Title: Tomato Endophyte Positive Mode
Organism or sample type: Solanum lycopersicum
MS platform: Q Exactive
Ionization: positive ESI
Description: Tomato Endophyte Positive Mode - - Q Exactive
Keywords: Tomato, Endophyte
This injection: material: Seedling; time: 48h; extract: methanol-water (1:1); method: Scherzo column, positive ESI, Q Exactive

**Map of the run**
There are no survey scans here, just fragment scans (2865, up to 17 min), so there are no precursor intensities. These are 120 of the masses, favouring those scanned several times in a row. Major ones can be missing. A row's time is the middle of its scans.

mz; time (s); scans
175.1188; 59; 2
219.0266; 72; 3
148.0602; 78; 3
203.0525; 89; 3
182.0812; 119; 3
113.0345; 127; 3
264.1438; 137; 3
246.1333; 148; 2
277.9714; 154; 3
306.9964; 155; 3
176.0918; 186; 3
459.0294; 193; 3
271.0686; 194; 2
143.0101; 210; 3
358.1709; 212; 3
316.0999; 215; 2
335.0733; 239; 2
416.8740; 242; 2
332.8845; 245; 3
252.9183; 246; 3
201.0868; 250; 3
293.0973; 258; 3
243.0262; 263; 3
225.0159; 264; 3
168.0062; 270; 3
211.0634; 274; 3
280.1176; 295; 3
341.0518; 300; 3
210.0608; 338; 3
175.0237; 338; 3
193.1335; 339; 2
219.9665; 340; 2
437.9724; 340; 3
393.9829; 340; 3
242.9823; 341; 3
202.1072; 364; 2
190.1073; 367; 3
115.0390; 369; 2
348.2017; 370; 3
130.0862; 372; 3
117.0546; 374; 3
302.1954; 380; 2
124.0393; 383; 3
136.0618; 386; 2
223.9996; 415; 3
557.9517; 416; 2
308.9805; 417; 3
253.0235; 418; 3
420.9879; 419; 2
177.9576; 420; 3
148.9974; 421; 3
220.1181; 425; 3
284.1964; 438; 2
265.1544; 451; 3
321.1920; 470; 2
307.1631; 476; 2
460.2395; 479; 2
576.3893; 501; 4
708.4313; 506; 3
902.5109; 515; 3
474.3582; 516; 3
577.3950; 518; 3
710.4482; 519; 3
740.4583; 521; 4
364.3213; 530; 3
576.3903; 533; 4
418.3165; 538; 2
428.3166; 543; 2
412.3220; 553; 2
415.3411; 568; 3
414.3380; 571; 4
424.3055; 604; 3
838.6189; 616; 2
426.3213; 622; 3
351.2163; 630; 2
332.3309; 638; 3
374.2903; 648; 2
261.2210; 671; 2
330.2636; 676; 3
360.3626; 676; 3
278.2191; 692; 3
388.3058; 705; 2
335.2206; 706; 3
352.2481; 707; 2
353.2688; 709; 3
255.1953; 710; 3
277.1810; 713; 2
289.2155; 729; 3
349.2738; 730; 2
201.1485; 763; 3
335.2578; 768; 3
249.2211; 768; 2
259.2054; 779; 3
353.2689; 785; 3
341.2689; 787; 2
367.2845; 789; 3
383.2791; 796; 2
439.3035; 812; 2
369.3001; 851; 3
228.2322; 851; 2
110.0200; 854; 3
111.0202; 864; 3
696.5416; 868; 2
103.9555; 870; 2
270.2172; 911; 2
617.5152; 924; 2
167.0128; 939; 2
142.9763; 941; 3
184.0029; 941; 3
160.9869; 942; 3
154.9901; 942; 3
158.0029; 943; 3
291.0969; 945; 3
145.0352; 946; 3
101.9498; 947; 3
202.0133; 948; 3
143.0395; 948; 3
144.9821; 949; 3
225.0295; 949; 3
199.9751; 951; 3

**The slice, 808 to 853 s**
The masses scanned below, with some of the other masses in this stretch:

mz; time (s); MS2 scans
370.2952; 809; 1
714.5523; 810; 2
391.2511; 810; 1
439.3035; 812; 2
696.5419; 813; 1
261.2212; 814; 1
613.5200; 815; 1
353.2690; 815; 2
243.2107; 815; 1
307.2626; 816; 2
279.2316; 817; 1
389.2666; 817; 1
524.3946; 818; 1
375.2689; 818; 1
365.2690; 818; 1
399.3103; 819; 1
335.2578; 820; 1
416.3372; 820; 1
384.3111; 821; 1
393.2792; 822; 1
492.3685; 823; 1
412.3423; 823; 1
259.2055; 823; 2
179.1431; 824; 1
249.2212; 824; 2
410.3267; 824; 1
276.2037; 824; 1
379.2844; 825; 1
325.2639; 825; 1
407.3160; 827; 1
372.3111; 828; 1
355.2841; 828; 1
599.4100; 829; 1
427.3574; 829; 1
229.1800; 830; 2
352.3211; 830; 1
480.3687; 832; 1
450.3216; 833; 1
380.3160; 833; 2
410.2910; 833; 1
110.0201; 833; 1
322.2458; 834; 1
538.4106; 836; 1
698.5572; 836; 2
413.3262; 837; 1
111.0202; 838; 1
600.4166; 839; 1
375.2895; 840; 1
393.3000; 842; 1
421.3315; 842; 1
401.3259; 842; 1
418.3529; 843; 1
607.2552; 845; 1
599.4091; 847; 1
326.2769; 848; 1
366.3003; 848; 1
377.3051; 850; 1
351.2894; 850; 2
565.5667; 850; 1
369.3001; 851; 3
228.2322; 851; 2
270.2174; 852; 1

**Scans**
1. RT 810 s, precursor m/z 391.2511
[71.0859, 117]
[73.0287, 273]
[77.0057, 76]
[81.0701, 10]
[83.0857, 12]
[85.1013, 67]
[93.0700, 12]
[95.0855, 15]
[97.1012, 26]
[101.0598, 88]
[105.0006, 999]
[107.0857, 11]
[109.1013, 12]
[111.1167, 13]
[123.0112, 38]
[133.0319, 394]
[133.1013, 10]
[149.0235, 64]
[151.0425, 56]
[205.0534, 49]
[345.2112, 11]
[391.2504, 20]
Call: Ion C20H39O5S+, likely [M+H]+ of C20H38O5S; structure open. Estimated probability 0.82. Class: Carboxylic acids and derivatives.
Annotated peaks: 71.0859: C5H11+ | 73.0287: C3H5O2+ | 77.0057: C2H5OS+ | 85.1013: C6H13+ | 101.0598: C5H9O2+ | 105.0006: C3H5O2S+ | 133.0319: C5H9O2S+ | 151.0425: C5H11O3S+ | 205.0534: C8H13O4S+ loss of C12H26O | 391.2504: C20H39O5S+ (precursor)

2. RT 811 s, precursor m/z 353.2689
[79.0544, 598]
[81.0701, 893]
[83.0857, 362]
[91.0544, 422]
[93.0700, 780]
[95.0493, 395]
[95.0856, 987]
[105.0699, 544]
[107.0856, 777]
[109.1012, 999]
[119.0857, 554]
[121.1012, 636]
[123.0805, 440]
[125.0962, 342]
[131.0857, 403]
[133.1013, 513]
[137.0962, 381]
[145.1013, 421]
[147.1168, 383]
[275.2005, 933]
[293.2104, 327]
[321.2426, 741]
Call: Ion C21H37O4+, likely [M+H]+ of C21H36O4; structure open. Estimated probability 0.77.
Annotated peaks: 79.0544: C6H7+ | 81.0701: C6H9+ | 83.0857: C6H11+ | 91.0544: C7H7+ | 93.0700: C7H9+ | 95.0493: C6H7O+ | 95.0856: C7H11+ | 105.0699: C8H9+ | 107.0856: C8H11+ | 109.1012: C8H13+ | 119.0857: C9H11+ | 121.1012: C9H13+ | 123.0805: C8H11O+ | 125.0962: C8H13O+ | 131.0857: C10H11+ | 133.1013: C10H13+ | 137.0962: C9H13O+ | 145.1013: C11H13+ | 147.1168: C11H15+ | 275.2005: C18H27O2+ | 293.2104: C18H29O3+ loss of C3H8O | 321.2426: C20H33O3+ loss of CH4O

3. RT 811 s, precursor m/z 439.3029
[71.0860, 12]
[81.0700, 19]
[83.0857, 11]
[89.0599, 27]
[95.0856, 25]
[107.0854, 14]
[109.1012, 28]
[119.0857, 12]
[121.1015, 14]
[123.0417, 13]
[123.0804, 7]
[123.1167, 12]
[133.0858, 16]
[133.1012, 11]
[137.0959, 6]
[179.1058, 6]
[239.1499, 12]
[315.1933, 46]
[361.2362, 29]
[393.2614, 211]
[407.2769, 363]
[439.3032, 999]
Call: Neutral losses: CH4O to 407.2769, C2H6O to 393.2614. Fragments with one fitting formula: 109.1012 C8H13+, 95.0856 C7H11+, 89.0599 C4H9O2+, 81.0700 C6H9+. Formula: undetermined. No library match.

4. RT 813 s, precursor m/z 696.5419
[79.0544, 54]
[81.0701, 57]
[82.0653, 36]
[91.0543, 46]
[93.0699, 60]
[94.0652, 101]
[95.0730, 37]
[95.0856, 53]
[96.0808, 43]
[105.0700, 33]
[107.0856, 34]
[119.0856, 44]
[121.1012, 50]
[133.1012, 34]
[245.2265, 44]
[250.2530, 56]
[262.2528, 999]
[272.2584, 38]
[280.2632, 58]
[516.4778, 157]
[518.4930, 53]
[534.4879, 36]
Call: Tentatively the lipid HexCer 34:3;O2 (C40H73NO8, [M+H]+). Estimated probability 0.56.
Annotated peaks: 79.0544: C6H7+ | 81.0701: C6H9+ | 91.0543: C7H7+ | 93.0699: C7H9+ | 94.0652: C6H8N+ | 95.0856: C7H11+ | 96.0808: C6H10N+ | 119.0856: C9H11+ | 121.1012: C9H13+ | 245.2265: C18H29+ | 250.2530: C17H32N+ | 262.2528: C18H32N+ | 280.2632: C18H34NO+ | 516.4778: C34H62NO2+ loss of C6H12O6 | 518.4930: C34H64NO2+ loss of C6H10O6

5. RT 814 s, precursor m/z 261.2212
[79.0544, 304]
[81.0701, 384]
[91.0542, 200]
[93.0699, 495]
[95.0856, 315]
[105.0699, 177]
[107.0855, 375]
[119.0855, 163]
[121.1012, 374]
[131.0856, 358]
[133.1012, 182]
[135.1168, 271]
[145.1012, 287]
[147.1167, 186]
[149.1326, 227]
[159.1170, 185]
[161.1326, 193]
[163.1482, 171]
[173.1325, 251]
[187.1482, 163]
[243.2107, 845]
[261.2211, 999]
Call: Tentatively the lipid FA 18:3 (C18H30O2, [M+H-H2O]+). Estimated probability 0.54.
Annotated peaks: 79.0544: C6H7+ loss of C12H22O | 81.0701: C6H9+ loss of C12H20O | 91.0542: C7H7+ loss of C11H22O | 93.0699: C7H9+ loss of C11H20O | 95.0856: C7H11+ loss of C11H18O | 105.0699: C8H9+ loss of C10H20O | 107.0855: C8H11+ loss of C10H18O | 119.0855: C9H11+ loss of C9H18O | 121.1012: C9H13+ loss of C9H16O | 131.0856: C10H11+ loss of C8H18O | 133.1012: C10H13+ loss of C8H16O | 135.1168: C10H15+ loss of C8H14O | 145.1012: C11H13+ loss of C7H16O | 147.1167: C11H15+ loss of C7H14O | 149.1326: C11H17+ loss of C7H12O | 159.1170: C12H15+ loss of C6H14O | 161.1326: C12H17+ loss of C6H12O | 163.1482: C12H19+ loss of C6H10O | 173.1325: C13H17+ loss of C5H12O | 187.1482: C14H19+ loss of C4H10O | 243.2107: C18H27+ loss of H2O | 261.2211: C18H29O+ (precursor)

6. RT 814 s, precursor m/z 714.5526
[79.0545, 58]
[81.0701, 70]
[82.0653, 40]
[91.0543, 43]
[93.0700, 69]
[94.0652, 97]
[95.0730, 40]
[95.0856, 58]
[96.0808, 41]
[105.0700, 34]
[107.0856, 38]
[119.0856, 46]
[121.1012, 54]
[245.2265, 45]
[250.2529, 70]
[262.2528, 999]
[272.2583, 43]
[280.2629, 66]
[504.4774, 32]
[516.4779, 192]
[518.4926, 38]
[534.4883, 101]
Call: Tentatively the lipid HexCer 34:2;O3 (C40H75NO9, [M+H]+). Estimated probability 0.62.
Annotated peaks: 79.0545: C6H7+ | 81.0701: C6H9+ | 91.0543: C7H7+ | 93.0700: C7H9+ | 94.0652: C6H8N+ | 95.0856: C7H11+ | 96.0808: C6H10N+ | 119.0856: C9H11+ | 121.1012: C9H13+ | 245.2265: C18H29+ | 250.2529: C17H32N+ | 262.2528: C18H32N+ | 272.2583: C16H34NO2+ | 280.2629: C18H34NO+ | 516.4779: C34H62NO2+ loss of C6H14O7 | 534.4883: C34H64NO3+ loss of C6H12O6

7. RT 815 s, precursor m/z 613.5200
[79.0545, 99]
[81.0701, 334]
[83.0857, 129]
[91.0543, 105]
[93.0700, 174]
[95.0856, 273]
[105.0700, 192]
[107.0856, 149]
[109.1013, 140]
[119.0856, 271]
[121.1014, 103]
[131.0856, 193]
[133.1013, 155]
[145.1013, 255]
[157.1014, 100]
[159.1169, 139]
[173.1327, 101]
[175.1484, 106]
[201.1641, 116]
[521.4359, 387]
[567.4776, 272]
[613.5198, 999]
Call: Neutral losses: C2H6O to 567.4776. Ranked ion formulas (unconfirmed): C40H69O4+ 0.64. If right, neutral C40H68O4, [M+H]+. Under C40H69O4+: fragment formulas: 567.4776 C38H63O3+, 201.1641 C15H21+, 175.1484 C13H19+, 173.1327 C13H17+, 159.1169 C12H15+, 157.1014 C12H13+, 145.1013 C11H13+, 133.1013 C10H13+, 131.0856 C10H11+, 121.1014 C9H13+, 119.0856 C9H11+, 109.1013 C8H13+, 107.0856 C8H11+, 105.0700 C8H9+, 95.0856 C7H11+, 93.0700 C7H9+, 91.0543 C7H7+, 83.0857 C6H11+, 81.0701 C6H9+, 79.0545 C6H7+. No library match.

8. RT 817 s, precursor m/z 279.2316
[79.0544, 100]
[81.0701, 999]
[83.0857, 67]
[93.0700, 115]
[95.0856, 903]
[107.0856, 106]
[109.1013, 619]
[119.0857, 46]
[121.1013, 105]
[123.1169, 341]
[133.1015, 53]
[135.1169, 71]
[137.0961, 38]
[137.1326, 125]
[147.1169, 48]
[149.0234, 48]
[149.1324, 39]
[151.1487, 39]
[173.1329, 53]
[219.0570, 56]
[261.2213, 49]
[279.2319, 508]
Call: Appears at about the same time as scan 5, and together they fit one molecule, C18H30O2, as [M+H-H2O]+ there and [M+H]+ here. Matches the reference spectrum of FA 18:3: C18H30O2, ion [M+H]+. Class: fatty acid.
Annotated peaks: 79.0544: C6H7+ | 81.0701: C6H9+ loss of C12H22O2 | 83.0857: C6H11+ loss of C12H20O2 | 93.0700: C7H9+ loss of C11H22O2 | 95.0856: C7H11+ loss of C11H20O2 | 107.0856: C8H11+ loss of C10H20O2 | 109.1013: C8H13+ loss of C10H18O2 | 119.0857: C9H11+ loss of C9H20O2 | 121.1013: C9H13+ loss of C9H18O2 | 123.1169: C9H15+ loss of C9H16O2 | 133.1015: C10H13+ loss of C8H18O2 | 135.1169: C10H15+ loss of C8H16O2 | 137.0961: C9H13O+ loss of C9H18O | 137.1326: C10H17+ loss of C8H14O2 | 147.1169: C11H15+ loss of C7H16O2 | 149.1324: C11H17+ loss of C7H14O2 | 151.1487: C11H19+ loss of C7H12O2 | 261.2213: C18H29O+ loss of H2O | 279.2319: C18H31O2+ (precursor)

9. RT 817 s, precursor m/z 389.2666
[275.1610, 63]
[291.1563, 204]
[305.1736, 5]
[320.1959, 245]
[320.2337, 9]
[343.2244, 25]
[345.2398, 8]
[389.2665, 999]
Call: Ion C22H38NaO4+, likely [M+Na]+ of C22H38O4; structure open. Estimated probability 0.83.
Annotated peaks: 275.1610: C15H24NaO3+ loss of C7H14O | 291.1563: C15H24NaO4+ loss of C7H14 | 343.2244: C20H32NaO3+ loss of C2H6O | 389.2665: C22H38NaO4+ (precursor)

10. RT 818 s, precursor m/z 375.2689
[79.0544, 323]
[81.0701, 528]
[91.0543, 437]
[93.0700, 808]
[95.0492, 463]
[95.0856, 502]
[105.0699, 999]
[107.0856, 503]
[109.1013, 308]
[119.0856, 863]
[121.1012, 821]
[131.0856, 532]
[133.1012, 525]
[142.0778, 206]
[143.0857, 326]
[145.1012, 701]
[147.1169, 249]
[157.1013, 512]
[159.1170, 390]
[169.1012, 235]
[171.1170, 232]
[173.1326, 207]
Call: Tentative composition C27H35O+. Estimated probability 0.74.
Annotated peaks: 79.0544: C6H7+ | 81.0701: C6H9+ | 91.0543: C7H7+ | 93.0700: C7H9+ | 95.0492: C6H7O+ | 95.0856: C7H11+ | 105.0699: C8H9+ | 107.0856: C8H11+ | 109.1013: C8H13+ | 119.0856: C9H11+ | 121.1012: C9H13+ | 131.0856: C10H11+ | 133.1012: C10H13+ | 142.0778: C11H10+• | 143.0857: C11H11+ | 145.1012: C11H13+ | 147.1169: C11H15+ | 157.1013: C12H13+ | 159.1170: C12H15+ | 169.1012: C13H13+ | 171.1170: C13H15+ | 173.1326: C13H17+
Possible structures (probability): 3-hydroxy-10'-apo-alpha-carotenal, CC(C=CC=O)=CC=CC=C(C)C=CC=C(C)C=CC1C(C)=CC(O)CC1(C)C as [M+H-H2O]+, p=13% | CC(C=CC=O)=CC=CC=C(C)C=CC=C(C)C=CC1C(C)=CC=CC1(C)C as [M+H]+ (in silico), p=9% | something else, p=78%

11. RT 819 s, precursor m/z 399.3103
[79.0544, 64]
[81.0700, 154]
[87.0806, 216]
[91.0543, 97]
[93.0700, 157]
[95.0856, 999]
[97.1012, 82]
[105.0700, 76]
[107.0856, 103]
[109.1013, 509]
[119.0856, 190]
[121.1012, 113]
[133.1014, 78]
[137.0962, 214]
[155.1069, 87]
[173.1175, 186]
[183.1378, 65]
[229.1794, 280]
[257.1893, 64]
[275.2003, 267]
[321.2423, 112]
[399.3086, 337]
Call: Ranked ion formulas (unconfirmed): C23H43O5+ 0.88. If right, neutral C23H42O5, [M+H]+. Under C23H43O5+: assigned ions: 321.2423 C20H33O3+, 229.1794 C13H25O3+, 183.1378 C11H19O2+, 173.1175 C9H17O3+, 155.1069 C9H15O2+, 137.0962 C9H13O+, 133.1014 C10H13+, 121.1012 C9H13+, 119.0856 C9H11+, 109.1013 C8H13+, 107.0856 C8H11+, 105.0700 C8H9+, 97.1012 C7H13+, 95.0856 C7H11+, 93.0700 C7H9+, 91.0543 C7H7+, 87.0806 C5H11O+, 81.0700 C6H9+, 79.0544 C6H7+. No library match. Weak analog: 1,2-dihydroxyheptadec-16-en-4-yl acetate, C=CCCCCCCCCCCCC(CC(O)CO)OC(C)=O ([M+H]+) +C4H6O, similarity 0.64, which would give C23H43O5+.

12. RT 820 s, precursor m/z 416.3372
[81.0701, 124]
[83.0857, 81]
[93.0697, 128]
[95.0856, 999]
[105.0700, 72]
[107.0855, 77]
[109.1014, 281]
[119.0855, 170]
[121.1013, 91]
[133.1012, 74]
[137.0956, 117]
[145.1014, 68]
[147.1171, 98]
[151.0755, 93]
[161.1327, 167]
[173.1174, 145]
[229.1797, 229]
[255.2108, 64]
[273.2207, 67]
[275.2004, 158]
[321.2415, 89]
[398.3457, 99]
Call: Tentative composition C23H46NO5+. Estimated probability 0.70.
Annotated peaks: 81.0701: C6H9+ | 83.0857: C6H11+ | 93.0697: C7H9+ | 95.0856: C7H11+ | 105.0700: C8H9+ | 107.0855: C8H11+ | 109.1014: C8H13+ | 119.0855: C9H11+ | 121.1013: C9H13+ | 133.1012: C10H13+ | 137.0956: C9H13O+ | 145.1014: C11H13+ | 147.1171: C11H15+ | 151.0755: C9H11O2+ | 161.1327: C12H17+ | 173.1174: C9H17O3+ | 229.1797: C13H25O3+ loss of C10H21NO2 | 321.2415: C20H33O3+

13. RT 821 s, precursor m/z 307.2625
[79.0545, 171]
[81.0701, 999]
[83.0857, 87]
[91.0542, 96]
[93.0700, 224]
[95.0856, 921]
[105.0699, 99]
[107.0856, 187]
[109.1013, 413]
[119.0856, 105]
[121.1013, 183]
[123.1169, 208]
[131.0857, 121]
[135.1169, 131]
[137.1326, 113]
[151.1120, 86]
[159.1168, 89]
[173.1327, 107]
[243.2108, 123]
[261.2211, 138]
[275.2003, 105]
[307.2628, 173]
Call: Ion C20H35O2+, likely [M+H]+ of C20H34O2; structure open. Estimated probability 0.97. Class: Fatty Acyls.
Annotated peaks: 79.0545: C6H7+ | 81.0701: C6H9+ | 83.0857: C6H11+ | 91.0542: C7H7+ | 93.0700: C7H9+ | 95.0856: C7H11+ | 105.0699: C8H9+ | 107.0856: C8H11+ | 109.1013: C8H13+ loss of C12H22O2 | 119.0856: C9H11+ loss of C11H24O2 | 121.1013: C9H13+ loss of C11H22O2 | 123.1169: C9H15+ loss of C11H20O2 | 131.0857: C10H11+ | 135.1169: C10H15+ loss of C10H20O2 | 137.1326: C10H17+ loss of C10H18O2 | 151.1120: C10H15O+ loss of C10H20O | 159.1168: C12H15+ | 243.2108: C18H27+ | 261.2211: C18H29O+ loss of C2H6O | 307.2628: C20H35O2+ (precursor)

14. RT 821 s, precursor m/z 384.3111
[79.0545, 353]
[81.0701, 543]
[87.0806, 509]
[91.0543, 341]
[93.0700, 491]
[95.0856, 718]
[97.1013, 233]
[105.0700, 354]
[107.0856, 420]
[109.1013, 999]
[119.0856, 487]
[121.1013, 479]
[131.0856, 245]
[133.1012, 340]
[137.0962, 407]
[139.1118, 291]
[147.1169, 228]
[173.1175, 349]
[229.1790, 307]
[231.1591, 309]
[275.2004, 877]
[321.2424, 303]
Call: Elutes with scan 9, and the two masses fit one molecule, C22H38O4, as [M+Na]+ there and [M+NH4]+ here. That would make the ion C22H42NO4+.
Annotated peaks: 79.0545: C6H7+ | 81.0701: C6H9+ | 87.0806: C5H11O+ | 91.0543: C7H7+ | 93.0700: C7H9+ | 95.0856: C7H11+ | 97.1013: C7H13+ | 105.0700: C8H9+ | 107.0856: C8H11+ | 109.1013: C8H13+ | 119.0856: C9H11+ | 121.1013: C9H13+ | 131.0856: C10H11+ | 133.1012: C10H13+ | 137.0962: C9H13O+ | 139.1118: C9H15O+ | 147.1169: C11H15+ | 173.1175: C9H17O3+ | 229.1790: C13H25O3+ loss of C9H17NO | 231.1591: C12H23O4+ loss of C10H19N | 321.2424: C20H33O3+

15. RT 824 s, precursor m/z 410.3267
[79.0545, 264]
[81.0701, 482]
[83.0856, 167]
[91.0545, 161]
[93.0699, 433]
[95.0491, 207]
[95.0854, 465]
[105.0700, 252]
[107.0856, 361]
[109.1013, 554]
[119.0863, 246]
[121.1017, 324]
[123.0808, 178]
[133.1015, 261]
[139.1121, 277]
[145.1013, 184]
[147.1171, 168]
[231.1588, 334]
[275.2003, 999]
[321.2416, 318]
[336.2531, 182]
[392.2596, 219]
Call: Tentative composition C24H44NO4+. Estimated probability 0.86.
Annotated peaks: 79.0545: C6H7+ | 81.0701: C6H9+ | 83.0856: C6H11+ | 91.0545: C7H7+ | 93.0699: C7H9+ | 95.0491: C6H7O+ | 95.0854: C7H11+ | 105.0700: C8H9+ | 107.0856: C8H11+ | 109.1013: C8H13+ | 119.0863: C9H11+ | 121.1017: C9H13+ | 123.0808: C8H11O+ | 133.1015: C10H13+ | 139.1121: C9H15O+ | 145.1013: C11H13+ | 147.1171: C11H15+ | 231.1588: C12H23O4+ loss of C12H21N | 321.2416: C20H33O3+ loss of C4H11NO | 336.2531: C20H34NO3+ loss of C4H10O

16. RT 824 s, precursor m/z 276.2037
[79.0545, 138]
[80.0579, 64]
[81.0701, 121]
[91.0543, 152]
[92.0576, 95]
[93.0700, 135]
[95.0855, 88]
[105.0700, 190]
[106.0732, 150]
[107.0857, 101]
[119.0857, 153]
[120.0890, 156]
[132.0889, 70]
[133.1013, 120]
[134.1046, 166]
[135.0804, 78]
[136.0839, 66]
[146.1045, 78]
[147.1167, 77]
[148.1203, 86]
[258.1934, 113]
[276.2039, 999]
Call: Tentative composition C18H27O2+. The selected precursor is its M+1 isotope peak. Estimated probability 0.89.

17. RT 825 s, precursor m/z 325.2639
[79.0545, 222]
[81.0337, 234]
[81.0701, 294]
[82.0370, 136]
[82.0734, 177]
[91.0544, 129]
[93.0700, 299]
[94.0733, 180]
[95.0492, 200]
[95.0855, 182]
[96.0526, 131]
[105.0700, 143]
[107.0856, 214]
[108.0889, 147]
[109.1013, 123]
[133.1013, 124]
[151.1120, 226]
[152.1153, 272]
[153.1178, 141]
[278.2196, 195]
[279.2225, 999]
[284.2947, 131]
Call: Neutral losses: C2H6O to 279.2225. Fragments with one fitting formula: 133.1013 C10H13+, 109.1013 C8H13+, 107.0856 C8H11+, 105.0700 C8H9+, 95.0855 C7H11+, 95.0492 C6H7O+, 93.0700 C7H9+, 91.0544 C7H7+, 81.0701 C6H9+, 81.0337 C5H5O+, 79.0545 C6H7+. Formula: undetermined. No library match.

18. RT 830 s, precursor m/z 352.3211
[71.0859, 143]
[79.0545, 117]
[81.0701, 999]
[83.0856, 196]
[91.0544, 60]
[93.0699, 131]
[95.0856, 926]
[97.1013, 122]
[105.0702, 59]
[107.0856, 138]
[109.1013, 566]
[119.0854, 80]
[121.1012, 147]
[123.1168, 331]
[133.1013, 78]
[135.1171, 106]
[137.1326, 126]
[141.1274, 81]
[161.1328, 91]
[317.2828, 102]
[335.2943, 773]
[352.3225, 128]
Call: Tentatively the lipid FA 22:3 (C22H38O2, [M+NH4]+). Estimated probability 0.55.
Annotated peaks: 71.0859: C5H11+ | 79.0545: C6H7+ | 81.0701: C6H9+ | 83.0856: C6H11+ | 91.0544: C7H7+ | 93.0699: C7H9+ | 95.0856: C7H11+ | 97.1013: C7H13+ | 105.0702: C8H9+ | 107.0856: C8H11+ | 109.1013: C8H13+ | 119.0854: C9H11+ | 121.1012: C9H13+ | 123.1168: C9H15+ | 133.1013: C10H13+ | 135.1171: C10H15+ | 137.1326: C10H17+ | 141.1274: C9H17O+ | 161.1328: C12H17+ | 317.2828: C22H37O+ loss of H2O + NH3 | 335.2943: C22H39O2+ loss of NH3 | 352.3225: C22H42NO2+ (precursor)

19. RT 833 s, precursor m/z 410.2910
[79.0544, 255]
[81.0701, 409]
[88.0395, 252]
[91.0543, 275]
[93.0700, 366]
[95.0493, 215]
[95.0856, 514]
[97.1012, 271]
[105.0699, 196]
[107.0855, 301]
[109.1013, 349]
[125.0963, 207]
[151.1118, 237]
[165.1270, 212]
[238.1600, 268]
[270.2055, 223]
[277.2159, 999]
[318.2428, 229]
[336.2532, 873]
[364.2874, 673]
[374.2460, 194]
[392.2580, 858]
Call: Tentative composition C23H40NO5+. Estimated probability 0.70.
Annotated peaks: 79.0544: C6H7+ | 81.0701: C6H9+ | 88.0395: C3H6NO2+ | 91.0543: C7H7+ | 93.0700: C7H9+ | 95.0493: C6H7O+ | 95.0856: C7H11+ | 97.1012: C7H13+ | 105.0699: C8H9+ | 107.0855: C8H11+ | 109.1013: C8H13+ | 125.0963: C8H13O+ | 151.1118: C10H15O+ | 165.1270: C11H17O+ | 270.2055: C15H28NO3+ loss of C8H12O2 | 277.2159: C18H29O2+ loss of C5H11NO3 | 318.2428: C20H32NO2+ loss of C3H8O3 | 336.2532: C20H34NO3+ loss of C3H6O2 | 374.2460: C23H34O4+•

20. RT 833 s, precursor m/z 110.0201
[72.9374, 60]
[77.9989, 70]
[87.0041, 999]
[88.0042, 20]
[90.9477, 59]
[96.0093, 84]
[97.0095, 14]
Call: Reads as inorganic or metal-containing ion. Estimated probability 0.92.

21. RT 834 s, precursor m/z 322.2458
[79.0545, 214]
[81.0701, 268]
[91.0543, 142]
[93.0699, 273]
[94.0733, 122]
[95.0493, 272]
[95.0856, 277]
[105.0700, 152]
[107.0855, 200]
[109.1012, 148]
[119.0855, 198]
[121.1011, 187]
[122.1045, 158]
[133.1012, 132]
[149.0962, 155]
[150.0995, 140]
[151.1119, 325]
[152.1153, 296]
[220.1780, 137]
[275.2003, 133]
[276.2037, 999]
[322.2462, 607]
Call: Ion formula C20H33O3+; adduct and structure open. The selected precursor is its M+1 isotope peak. Estimated probability 0.98.

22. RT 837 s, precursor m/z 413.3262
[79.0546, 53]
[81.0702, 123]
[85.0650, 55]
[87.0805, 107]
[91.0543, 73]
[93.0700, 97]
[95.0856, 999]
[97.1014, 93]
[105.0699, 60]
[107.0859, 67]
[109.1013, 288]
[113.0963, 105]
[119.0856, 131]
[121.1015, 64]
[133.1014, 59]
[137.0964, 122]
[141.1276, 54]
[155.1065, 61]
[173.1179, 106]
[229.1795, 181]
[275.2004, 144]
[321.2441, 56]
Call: Tentative composition C24H45O5+. Estimated probability 0.63.
Annotated peaks: 79.0546: C6H7+ | 81.0702: C6H9+ | 85.0650: C5H9O+ | 87.0805: C5H11O+ | 91.0543: C7H7+ | 93.0700: C7H9+ | 95.0856: C7H11+ | 97.1014: C7H13+ | 105.0699: C8H9+ | 107.0859: C8H11+ | 109.1013: C8H13+ | 113.0963: C7H13O+ | 119.0856: C9H11+ | 121.1015: C9H13+ | 133.1014: C10H13+ | 137.0964: C9H13O+ | 141.1276: C9H17O+ | 155.1065: C9H15O2+ | 173.1179: C9H17O3+ | 229.1795: C13H25O3+ loss of C11H20O2

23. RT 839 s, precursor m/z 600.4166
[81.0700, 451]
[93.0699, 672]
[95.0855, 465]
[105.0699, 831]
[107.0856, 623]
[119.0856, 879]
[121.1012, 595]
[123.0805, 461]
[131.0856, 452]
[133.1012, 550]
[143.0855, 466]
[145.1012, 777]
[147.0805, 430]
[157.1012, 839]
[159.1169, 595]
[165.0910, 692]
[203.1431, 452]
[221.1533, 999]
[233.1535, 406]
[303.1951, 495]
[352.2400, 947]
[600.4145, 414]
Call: Fragments with one fitting formula: 159.1169 C12H15+, 157.1012 C12H13+, 145.1012 C11H13+, 143.0855 C11H11+, 133.1012 C10H13+, 131.0856 C10H11+, 123.0805 C8H11O+, 121.1012 C9H13+, 119.0856 C9H11+, 107.0856 C8H11+, 105.0699 C8H9+, 95.0855 C7H11+, 93.0699 C7H9+, 81.0700 C6H9+. Ranked ion formulas (unconfirmed): C36H59NO4P+ 0.24. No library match.

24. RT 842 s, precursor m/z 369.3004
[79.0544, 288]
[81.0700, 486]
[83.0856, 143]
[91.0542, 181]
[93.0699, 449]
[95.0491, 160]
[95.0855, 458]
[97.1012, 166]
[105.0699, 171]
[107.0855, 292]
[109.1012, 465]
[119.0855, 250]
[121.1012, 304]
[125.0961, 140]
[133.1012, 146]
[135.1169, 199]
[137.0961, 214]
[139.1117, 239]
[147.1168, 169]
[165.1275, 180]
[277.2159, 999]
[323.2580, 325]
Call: Tentative composition C22H41O4+. This scan alone may not settle the call. Estimated probability 0.83.
Annotated peaks: 79.0544: C6H7+ | 81.0700: C6H9+ | 83.0856: C6H11+ | 91.0542: C7H7+ | 93.0699: C7H9+ | 95.0491: C6H7O+ | 95.0855: C7H11+ | 97.1012: C7H13+ | 105.0699: C8H9+ | 107.0855: C8H11+ | 109.1012: C8H13+ | 119.0855: C9H11+ | 121.1012: C9H13+ | 125.0961: C8H13O+ | 133.1012: C10H13+ | 135.1169: C10H15+ | 137.0961: C9H13O+ | 139.1117: C9H15O+ | 147.1168: C11H15+ | 165.1275: C11H17O+ | 323.2580: C20H35O3+ loss of C2H6O

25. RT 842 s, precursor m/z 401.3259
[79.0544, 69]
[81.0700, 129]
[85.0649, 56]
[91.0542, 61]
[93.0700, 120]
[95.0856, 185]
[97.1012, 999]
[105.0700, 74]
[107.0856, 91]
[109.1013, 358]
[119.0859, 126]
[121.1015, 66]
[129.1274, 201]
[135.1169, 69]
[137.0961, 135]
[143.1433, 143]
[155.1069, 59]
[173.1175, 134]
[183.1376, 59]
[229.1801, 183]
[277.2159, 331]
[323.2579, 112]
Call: Ranked ion formulas (unconfirmed): C23H45O5+ 0.88. If right, neutral C23H44O5, [M+H]+. Under C23H45O5+: peaks explained: 323.2579 C20H35O3+, 229.1801 C13H25O3+, 183.1376 C11H19O2+, 173.1175 C9H17O3+, 155.1069 C9H15O2+, 143.1433 C9H19O+, 137.0961 C9H13O+, 135.1169 C10H15+, 129.1274 C8H17O+, 121.1015 C9H13+, 119.0859 C9H11+, 109.1013 C8H13+, 107.0856 C8H11+, 105.0700 C8H9+, 97.1012 C7H13+, 95.0856 C7H11+, 93.0700 C7H9+, 91.0542 C7H7+, 85.0649 C5H9O+, 81.0700 C6H9+, 79.0544 C6H7+. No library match.

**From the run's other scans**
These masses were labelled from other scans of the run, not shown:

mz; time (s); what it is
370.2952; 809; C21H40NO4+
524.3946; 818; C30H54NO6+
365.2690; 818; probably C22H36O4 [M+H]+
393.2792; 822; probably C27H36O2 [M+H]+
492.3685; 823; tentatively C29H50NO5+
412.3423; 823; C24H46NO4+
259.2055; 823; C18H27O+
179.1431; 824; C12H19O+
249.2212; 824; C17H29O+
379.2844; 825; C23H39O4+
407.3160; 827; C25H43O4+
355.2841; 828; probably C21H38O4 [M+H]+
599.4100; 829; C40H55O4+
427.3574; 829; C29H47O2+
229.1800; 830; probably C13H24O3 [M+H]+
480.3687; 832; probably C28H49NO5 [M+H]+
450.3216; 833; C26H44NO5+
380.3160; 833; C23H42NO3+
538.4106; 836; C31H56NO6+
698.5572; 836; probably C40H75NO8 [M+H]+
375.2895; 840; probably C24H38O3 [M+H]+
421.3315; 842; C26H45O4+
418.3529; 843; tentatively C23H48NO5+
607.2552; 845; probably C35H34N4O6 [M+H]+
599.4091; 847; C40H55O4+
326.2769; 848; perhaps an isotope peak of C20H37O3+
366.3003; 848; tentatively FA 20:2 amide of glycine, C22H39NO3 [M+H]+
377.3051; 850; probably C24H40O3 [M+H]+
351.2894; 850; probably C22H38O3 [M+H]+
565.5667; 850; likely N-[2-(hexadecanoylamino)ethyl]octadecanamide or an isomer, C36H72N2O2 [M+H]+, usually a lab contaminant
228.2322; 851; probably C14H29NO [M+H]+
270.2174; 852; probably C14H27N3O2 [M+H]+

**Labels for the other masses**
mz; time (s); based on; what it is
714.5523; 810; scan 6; tentatively HexCer 34:2;O3, C40H75NO9 [M+H]+
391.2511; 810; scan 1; probably C20H38O5S [M+H]+
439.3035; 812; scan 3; unknown
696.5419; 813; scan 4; tentatively HexCer 34:3;O2, C40H73NO8 [M+H]+
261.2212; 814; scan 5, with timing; probably [M+H-H2O]+ of the molecule that gives 279.2316 (putatively FA 18:3)
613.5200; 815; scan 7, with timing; probably [2M+H]+ of the molecule that gives 307.2626 (C20H34O2)
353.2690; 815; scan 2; probably C21H36O4 [M+H]+
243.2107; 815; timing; probably [M+H-2H2O]+ of the molecule that gives 279.2316 (putatively FA 18:3)
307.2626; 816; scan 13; probably C20H34O2 [M+H]+
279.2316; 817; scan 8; putatively FA 18:3, C18H30O2 [M+H]+
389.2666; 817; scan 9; probably C22H38O4 [M+Na]+
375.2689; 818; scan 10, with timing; probably [M+H-H2O]+ of the molecule that gives 393.2792 (C27H36O2)
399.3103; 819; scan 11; unknown
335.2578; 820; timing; probably [M+H-H2O]+ of the molecule that gives 353.2690 (C21H36O4)
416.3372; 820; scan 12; tentatively C23H46NO5+
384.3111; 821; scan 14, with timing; probably [M+NH4]+ of the molecule that gives 389.2666 (C22H38O4)
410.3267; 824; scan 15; tentatively C24H44NO4+
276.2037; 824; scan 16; perhaps an isotope peak of C18H27O2+
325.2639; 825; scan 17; unknown
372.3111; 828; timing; probably [M+NH4]+ of the molecule that gives 355.2841 (C21H38O4)
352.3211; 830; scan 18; tentatively FA 22:3, C22H38O2 [M+NH4]+
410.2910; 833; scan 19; tentatively C23H40NO5+
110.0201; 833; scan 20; probably an inorganic or metal-containing ion
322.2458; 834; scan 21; perhaps an isotope peak of C20H33O3+
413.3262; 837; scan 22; tentatively C24H45O5+
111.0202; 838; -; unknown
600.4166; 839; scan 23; unknown
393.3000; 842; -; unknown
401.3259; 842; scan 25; unknown
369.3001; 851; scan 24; tentatively C22H41O4+

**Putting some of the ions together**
- At 815 s, 2 masses probably come from one molecule, C21H36O4: 353.2690 [M+H]+ and 335.2578 [M+H-H2O]+.
- At 816 s, 2 masses probably come from one molecule, C20H34O2: 307.2626 [M+H]+ and 613.5200 [2M+H]+.
- At 817 s, 3 masses probably come from one molecule, putatively FA 18:3 (C18H30O2): 279.2316 [M+H]+, 261.2212 [M+H-H2O]+ and 243.2107 [M+H-2H2O]+.
- At 817 s, 2 masses probably come from one molecule, C22H38O4: 389.2666 [M+Na]+ and 384.3111 [M+NH4]+.
- At 822 s, 2 masses probably come from one molecule, C27H36O2: 393.2792 [M+H]+ and 375.2689 [M+H-H2O]+.
- At 828 s, 2 masses probably come from one molecule, C21H38O4: 355.2841 [M+H]+ and 372.3111 [M+NH4]+.